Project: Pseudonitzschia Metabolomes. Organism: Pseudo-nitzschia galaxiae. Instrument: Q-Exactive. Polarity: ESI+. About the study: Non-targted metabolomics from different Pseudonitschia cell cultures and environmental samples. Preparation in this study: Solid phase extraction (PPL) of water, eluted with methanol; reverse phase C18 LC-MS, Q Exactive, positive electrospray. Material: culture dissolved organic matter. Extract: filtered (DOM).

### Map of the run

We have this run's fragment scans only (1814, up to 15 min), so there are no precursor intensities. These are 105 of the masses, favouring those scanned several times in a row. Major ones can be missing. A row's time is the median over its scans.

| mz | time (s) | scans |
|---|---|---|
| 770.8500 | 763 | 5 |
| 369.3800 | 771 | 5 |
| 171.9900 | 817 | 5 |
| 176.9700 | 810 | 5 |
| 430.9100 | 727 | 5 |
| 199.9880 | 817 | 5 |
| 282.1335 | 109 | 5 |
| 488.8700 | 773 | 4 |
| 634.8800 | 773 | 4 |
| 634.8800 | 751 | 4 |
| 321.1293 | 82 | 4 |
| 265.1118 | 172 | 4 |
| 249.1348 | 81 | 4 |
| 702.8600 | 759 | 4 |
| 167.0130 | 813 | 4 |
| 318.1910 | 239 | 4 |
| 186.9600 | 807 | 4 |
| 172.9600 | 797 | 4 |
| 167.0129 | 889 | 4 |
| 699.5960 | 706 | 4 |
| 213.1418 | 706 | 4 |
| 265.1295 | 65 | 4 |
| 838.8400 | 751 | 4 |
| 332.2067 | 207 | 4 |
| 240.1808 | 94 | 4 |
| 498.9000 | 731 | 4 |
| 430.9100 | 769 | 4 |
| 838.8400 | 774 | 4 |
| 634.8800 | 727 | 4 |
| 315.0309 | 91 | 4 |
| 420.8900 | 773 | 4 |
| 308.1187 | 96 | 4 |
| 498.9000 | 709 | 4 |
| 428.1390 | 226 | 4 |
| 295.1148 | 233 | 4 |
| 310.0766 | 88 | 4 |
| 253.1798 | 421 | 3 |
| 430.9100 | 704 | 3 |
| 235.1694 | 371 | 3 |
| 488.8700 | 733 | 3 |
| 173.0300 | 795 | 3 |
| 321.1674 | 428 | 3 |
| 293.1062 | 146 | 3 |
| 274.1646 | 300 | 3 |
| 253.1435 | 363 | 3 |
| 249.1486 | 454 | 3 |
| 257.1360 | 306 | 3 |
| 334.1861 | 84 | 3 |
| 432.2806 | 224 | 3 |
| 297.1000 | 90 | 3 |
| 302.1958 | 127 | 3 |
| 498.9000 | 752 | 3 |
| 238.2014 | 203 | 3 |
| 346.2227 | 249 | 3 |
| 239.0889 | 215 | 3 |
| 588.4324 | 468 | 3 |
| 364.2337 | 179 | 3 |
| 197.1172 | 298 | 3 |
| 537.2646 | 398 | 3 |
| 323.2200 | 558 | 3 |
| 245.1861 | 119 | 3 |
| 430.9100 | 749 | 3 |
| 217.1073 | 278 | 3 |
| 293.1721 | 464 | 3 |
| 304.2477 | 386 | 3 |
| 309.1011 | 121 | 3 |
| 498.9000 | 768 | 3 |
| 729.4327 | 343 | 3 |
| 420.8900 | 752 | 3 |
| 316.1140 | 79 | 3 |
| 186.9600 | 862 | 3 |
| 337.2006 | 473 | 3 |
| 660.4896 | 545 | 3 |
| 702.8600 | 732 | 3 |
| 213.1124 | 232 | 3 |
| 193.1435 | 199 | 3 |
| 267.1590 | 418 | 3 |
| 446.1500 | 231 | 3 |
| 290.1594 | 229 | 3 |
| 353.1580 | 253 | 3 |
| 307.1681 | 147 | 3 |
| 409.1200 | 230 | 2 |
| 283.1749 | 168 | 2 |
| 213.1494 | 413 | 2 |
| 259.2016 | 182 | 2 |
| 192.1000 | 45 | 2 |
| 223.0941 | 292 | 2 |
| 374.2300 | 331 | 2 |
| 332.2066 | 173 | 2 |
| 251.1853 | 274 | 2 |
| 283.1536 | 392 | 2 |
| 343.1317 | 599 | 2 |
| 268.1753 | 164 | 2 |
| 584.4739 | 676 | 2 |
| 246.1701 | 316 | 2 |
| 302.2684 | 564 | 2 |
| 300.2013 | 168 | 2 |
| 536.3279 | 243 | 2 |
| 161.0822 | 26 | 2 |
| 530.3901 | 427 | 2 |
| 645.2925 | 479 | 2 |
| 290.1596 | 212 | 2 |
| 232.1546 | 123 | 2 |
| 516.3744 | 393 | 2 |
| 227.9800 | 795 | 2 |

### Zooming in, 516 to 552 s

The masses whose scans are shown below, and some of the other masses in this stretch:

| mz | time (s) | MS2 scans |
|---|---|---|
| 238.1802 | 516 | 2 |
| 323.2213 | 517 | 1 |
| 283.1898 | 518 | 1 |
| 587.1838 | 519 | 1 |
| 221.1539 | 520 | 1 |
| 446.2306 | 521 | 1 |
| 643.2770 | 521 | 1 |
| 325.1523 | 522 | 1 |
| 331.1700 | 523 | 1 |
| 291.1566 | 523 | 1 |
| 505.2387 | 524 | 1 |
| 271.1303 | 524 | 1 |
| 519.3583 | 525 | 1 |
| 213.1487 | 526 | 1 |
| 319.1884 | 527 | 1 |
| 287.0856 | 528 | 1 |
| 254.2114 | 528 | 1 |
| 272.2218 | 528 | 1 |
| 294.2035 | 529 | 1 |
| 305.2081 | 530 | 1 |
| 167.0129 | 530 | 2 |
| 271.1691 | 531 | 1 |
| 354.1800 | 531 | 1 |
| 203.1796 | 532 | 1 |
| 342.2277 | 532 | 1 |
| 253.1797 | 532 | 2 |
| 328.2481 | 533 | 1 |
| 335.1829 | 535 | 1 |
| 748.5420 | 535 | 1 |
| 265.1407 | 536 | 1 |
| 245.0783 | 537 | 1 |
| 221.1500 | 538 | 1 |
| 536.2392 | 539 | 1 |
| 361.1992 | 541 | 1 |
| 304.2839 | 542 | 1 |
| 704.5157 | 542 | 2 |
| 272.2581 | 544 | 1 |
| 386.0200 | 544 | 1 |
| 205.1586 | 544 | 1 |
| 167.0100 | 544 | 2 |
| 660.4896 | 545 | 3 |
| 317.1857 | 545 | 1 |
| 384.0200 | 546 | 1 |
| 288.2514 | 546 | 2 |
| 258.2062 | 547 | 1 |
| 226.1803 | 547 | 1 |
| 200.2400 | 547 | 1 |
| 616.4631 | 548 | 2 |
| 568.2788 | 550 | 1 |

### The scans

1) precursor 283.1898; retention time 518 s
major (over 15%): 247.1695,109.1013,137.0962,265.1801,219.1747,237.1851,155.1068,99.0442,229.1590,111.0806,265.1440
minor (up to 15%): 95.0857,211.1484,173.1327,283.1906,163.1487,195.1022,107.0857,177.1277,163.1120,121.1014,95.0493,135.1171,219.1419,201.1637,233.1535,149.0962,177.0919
Composition C16H27O4+; not identified further. Estimated probability 1.00.

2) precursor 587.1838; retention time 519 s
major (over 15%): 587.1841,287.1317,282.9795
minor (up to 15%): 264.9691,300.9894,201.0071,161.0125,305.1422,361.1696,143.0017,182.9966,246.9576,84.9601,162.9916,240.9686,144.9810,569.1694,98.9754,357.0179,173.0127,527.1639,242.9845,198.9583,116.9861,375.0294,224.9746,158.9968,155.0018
Ranked ion formulas (unconfirmed): C24H35N4O9S2+ 0.13.

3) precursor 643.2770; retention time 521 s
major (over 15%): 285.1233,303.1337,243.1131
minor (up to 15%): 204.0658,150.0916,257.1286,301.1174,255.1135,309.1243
Ion formula probably C35H39N4O8+. Estimated probability 0.84. Class: Tetrapyrroles and derivatives.

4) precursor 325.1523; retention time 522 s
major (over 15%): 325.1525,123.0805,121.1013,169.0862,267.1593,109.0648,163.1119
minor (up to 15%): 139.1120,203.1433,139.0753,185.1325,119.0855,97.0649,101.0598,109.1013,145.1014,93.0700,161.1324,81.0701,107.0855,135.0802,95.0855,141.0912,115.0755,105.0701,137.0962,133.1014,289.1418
Fragments with one fitting formula: 163.1119 C11H15O+, 139.1120 C9H15O+, 123.0805 C8H11O+, 121.1013 C9H13+, 109.0648 C7H9O+.

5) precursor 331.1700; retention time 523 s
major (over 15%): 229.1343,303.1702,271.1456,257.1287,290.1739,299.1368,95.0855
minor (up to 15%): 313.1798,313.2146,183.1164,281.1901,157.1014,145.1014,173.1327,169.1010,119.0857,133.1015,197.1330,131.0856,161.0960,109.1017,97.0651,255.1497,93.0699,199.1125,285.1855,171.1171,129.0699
Fragments with one fitting formula: 173.1327 C13H17+, 169.1010 C13H13+, 157.1014 C12H13+, 145.1014 C11H13+, 95.0855 C7H11+.

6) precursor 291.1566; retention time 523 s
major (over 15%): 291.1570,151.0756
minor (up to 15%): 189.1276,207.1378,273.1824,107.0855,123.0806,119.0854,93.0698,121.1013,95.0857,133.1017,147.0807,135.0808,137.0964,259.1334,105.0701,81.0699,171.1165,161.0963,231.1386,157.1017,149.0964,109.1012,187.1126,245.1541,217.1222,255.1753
C15H24NaO4+; most likely C15H24O4 as [M+Na]+. No structure assigned. Estimated probability 0.80.

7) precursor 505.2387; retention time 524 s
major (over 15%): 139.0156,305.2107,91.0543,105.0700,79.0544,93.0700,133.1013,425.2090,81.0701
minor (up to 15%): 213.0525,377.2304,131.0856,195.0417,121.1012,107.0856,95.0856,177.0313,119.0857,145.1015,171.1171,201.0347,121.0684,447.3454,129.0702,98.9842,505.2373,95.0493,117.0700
Fragments with one fitting formula: 133.1013 C10H13+, 105.0700 C8H9+, 93.0700 C7H9+, 91.0543 C7H7+, 79.0544 C6H7+.

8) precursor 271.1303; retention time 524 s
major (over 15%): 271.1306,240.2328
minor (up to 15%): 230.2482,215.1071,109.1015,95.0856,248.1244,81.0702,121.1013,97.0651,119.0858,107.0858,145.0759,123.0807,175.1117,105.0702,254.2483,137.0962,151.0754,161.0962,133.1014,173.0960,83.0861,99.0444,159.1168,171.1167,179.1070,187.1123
Ion formula probably C15H20NaO3+. This ion alone may not settle the call.

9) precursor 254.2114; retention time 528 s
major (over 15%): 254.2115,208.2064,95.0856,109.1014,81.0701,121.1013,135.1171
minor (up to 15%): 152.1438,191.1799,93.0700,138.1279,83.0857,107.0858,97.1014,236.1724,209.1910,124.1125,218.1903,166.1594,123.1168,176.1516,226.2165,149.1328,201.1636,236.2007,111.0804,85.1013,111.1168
Composition C15H28NO2+; not identified further. Estimated probability 0.99.

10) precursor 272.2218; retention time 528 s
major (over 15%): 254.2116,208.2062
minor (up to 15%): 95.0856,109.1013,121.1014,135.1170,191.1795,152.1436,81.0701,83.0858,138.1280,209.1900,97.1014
C15H30NO3+; most likely C15H29NO3 as [M+H]+. No structure assigned. Estimated probability 0.98.
Chance of each structure for C15H29NO3 [M+H]+:
- 15-amino-15-oxopentadecanoic acid, NC(=O)CCCCCCCCCCCCCC(=O)O (in silico), p=0.16
- not listed, p=0.84

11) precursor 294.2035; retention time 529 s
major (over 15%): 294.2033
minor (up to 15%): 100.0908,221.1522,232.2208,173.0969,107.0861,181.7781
Elutes with scan 10, and together they fit one molecule, C15H29NO3, as [M+H]+ there and [M+Na]+ here. The ion is then C15H29NNaO3+.

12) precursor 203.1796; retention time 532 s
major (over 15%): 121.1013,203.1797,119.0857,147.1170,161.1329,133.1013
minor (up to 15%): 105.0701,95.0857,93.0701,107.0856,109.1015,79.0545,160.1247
Composition C15H23+; not identified further. Estimated probability 1.00.

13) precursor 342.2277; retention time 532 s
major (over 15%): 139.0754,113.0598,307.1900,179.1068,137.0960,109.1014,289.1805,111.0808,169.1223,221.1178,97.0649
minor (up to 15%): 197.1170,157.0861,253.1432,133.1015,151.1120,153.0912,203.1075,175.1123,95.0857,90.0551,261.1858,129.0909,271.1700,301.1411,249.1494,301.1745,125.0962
C18H32NO5+; most likely C18H28O5 as [M+NH4]+. No structure assigned. Estimated probability 0.96.

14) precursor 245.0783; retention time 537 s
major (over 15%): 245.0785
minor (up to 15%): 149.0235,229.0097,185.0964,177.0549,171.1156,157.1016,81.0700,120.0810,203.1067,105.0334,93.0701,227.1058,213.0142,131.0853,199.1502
C12H14NaO4+; most likely C12H14O4 as [M+Na]+. No structure assigned. Estimated probability 0.92. Class: Benzene and substituted derivatives.
Chance of each structure for C12H14O4 [M+Na]+:
- Diethyl phthalate, CCOC(=O)c1ccccc1C(=O)OCC, p=0.43
- 3,3-diethoxy-2-benzofuran-1-one, CCOC1(OCC)OC(=O)c2ccccc21, p=0.06
- diethyl octa-3,5-diynedioate, CCOC(=O)CC#CC#CCC(=O)OCC, p=0.05
- not listed, p=0.46

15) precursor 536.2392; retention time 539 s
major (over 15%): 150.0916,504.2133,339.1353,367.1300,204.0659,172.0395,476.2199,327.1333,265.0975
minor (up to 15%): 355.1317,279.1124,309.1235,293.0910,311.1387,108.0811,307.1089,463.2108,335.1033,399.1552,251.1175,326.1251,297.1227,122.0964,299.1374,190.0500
C29H34N3O7+; most likely C29H33N3O7 as [M+H]+. No structure assigned. Estimated probability 0.97. Class: Tetrapyrroles and derivatives.

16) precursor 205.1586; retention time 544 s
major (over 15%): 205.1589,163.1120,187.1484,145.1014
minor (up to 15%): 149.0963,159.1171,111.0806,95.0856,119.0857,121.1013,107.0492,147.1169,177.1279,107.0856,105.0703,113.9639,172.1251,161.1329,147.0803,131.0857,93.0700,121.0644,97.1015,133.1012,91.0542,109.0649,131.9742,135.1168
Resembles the [M+H]+ spectrum of alpha-Cyperone (C=C(C)C1C=C2C(C)C(=O)CCC2(C)CC1, m/z 219.1743); the precursor differs by -CH2. Likely C14H20O, observed as [M+H]+. Suggests one CH2 fewer (demethylated form or lower homolog). The link is tentative.

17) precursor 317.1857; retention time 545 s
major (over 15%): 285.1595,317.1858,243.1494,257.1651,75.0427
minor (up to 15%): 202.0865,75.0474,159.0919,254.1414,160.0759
C18H25N2O3+; most likely C18H24N2O3 as [M+H]+. No structure assigned. Estimated probability 0.93. Class: Carboxylic acids and derivatives.
Chance of each structure for C18H24N2O3 [M+H]+:
- COC(=O)C(Cc1c[nH]c2ccccc12)NC(=O)CCC(C)C, p=0.40
- Amquinate, CCCc1cc2c(O)c(C(=O)OC)cnc2cc1N(CC)CC, p=0.13
- methyl (2R)-2-(hexanoylamino)-3-(1H-indol-3-yl)propanoate, CCCCCC(=O)NC(Cc1c[nH]c2ccccc12)C(=O)OC, p=0.13
- COC(=O)C(Cc1c[nH]c2ccccc12)NC(=O)C(C)C(C)C, p=0.12
- not listed, p=0.22

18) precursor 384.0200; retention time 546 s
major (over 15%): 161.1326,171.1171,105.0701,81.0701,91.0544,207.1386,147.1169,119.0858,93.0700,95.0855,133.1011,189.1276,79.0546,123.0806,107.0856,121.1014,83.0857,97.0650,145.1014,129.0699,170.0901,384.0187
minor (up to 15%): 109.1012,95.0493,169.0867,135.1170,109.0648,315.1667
Fragments with one fitting formula: 171.1171 C13H15+, 161.1326 C12H17+, 105.0701 C8H9+, 91.0544 C7H7+, 81.0701 C6H9+.

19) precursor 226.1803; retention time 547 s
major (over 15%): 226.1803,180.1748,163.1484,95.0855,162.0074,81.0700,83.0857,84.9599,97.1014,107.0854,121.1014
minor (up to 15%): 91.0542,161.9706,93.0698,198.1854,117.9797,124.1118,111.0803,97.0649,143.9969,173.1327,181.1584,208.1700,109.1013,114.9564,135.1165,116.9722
Composition C13H24NO2+; not identified further. Estimated probability 1.00.

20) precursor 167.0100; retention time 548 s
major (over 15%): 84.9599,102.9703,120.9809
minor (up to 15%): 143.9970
Likely calcium adduct ion: CaC3H8N2O2Na+. Estimated probability 0.86.

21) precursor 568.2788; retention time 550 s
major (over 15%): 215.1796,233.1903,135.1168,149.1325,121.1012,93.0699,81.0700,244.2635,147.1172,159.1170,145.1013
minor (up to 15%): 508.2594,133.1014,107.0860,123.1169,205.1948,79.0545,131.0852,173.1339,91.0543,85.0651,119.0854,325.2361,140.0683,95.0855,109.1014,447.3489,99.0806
Composition C25H46NO11S+; not identified further. Estimated probability 0.98. Class: Glycerolipids.

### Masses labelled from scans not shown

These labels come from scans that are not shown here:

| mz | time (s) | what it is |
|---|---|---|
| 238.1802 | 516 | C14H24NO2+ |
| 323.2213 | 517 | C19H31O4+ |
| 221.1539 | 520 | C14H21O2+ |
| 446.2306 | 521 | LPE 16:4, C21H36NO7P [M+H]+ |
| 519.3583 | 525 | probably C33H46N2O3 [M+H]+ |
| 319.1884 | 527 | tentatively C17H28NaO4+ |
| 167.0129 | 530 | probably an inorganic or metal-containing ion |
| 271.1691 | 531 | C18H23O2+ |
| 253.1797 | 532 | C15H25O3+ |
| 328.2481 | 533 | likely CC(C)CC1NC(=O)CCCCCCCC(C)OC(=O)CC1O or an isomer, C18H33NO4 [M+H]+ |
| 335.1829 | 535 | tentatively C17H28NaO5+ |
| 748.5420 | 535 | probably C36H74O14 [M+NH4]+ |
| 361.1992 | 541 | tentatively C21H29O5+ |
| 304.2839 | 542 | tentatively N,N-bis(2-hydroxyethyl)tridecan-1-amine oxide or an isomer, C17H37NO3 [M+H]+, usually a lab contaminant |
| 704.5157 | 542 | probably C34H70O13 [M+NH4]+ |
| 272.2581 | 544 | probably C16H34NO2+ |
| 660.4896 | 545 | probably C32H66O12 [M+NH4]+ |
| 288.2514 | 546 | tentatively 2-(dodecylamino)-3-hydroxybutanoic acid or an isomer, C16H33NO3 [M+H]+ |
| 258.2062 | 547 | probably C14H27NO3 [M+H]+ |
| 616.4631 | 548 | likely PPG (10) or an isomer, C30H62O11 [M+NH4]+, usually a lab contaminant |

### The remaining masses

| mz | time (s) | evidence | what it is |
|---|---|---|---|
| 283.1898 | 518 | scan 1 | C16H27O4+ |
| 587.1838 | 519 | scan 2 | unassigned |
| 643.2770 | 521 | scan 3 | tentatively C35H39N4O8+ |
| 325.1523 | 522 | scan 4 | unassigned |
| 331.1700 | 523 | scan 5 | unassigned |
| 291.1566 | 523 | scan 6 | probably C15H24O4 [M+Na]+ |
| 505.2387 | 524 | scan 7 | unassigned |
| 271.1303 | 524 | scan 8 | tentatively C15H20NaO3+ |
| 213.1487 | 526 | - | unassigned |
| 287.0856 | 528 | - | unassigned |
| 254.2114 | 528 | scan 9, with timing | probably [M+H-H2O]+ of the molecule that gives 272.2218 (C15H29NO3) |
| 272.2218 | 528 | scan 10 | probably C15H29NO3 [M+H]+ |
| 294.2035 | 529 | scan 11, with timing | probably [M+Na]+ of the molecule that gives 272.2218 (C15H29NO3) |
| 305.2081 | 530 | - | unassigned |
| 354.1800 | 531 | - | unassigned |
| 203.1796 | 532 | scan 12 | C15H23+ |
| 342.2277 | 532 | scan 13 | probably C18H28O5 [M+NH4]+ |
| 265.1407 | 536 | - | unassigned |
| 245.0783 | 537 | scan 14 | probably C12H14O4 [M+Na]+ |
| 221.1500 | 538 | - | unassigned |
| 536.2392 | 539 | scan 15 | probably C29H33N3O7 [M+H]+ |
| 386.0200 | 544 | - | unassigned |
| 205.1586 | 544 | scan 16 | probably C14H20O [M+H]+ |
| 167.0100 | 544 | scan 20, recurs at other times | probably a calcium adduct ion (perhaps background, or a peak's tail) |
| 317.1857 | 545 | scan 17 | probably C18H24N2O3 [M+H]+ |
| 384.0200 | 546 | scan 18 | unassigned |
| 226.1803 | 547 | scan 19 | C13H24NO2+ |
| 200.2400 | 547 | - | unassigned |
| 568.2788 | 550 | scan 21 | C25H46NO11S+ |

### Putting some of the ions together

- At 528 s, 3 masses probably come from one molecule, C15H29NO3: 272.2218 [M+H]+, 294.2035 [M+Na]+ and 254.2114 [M+H-H2O]+.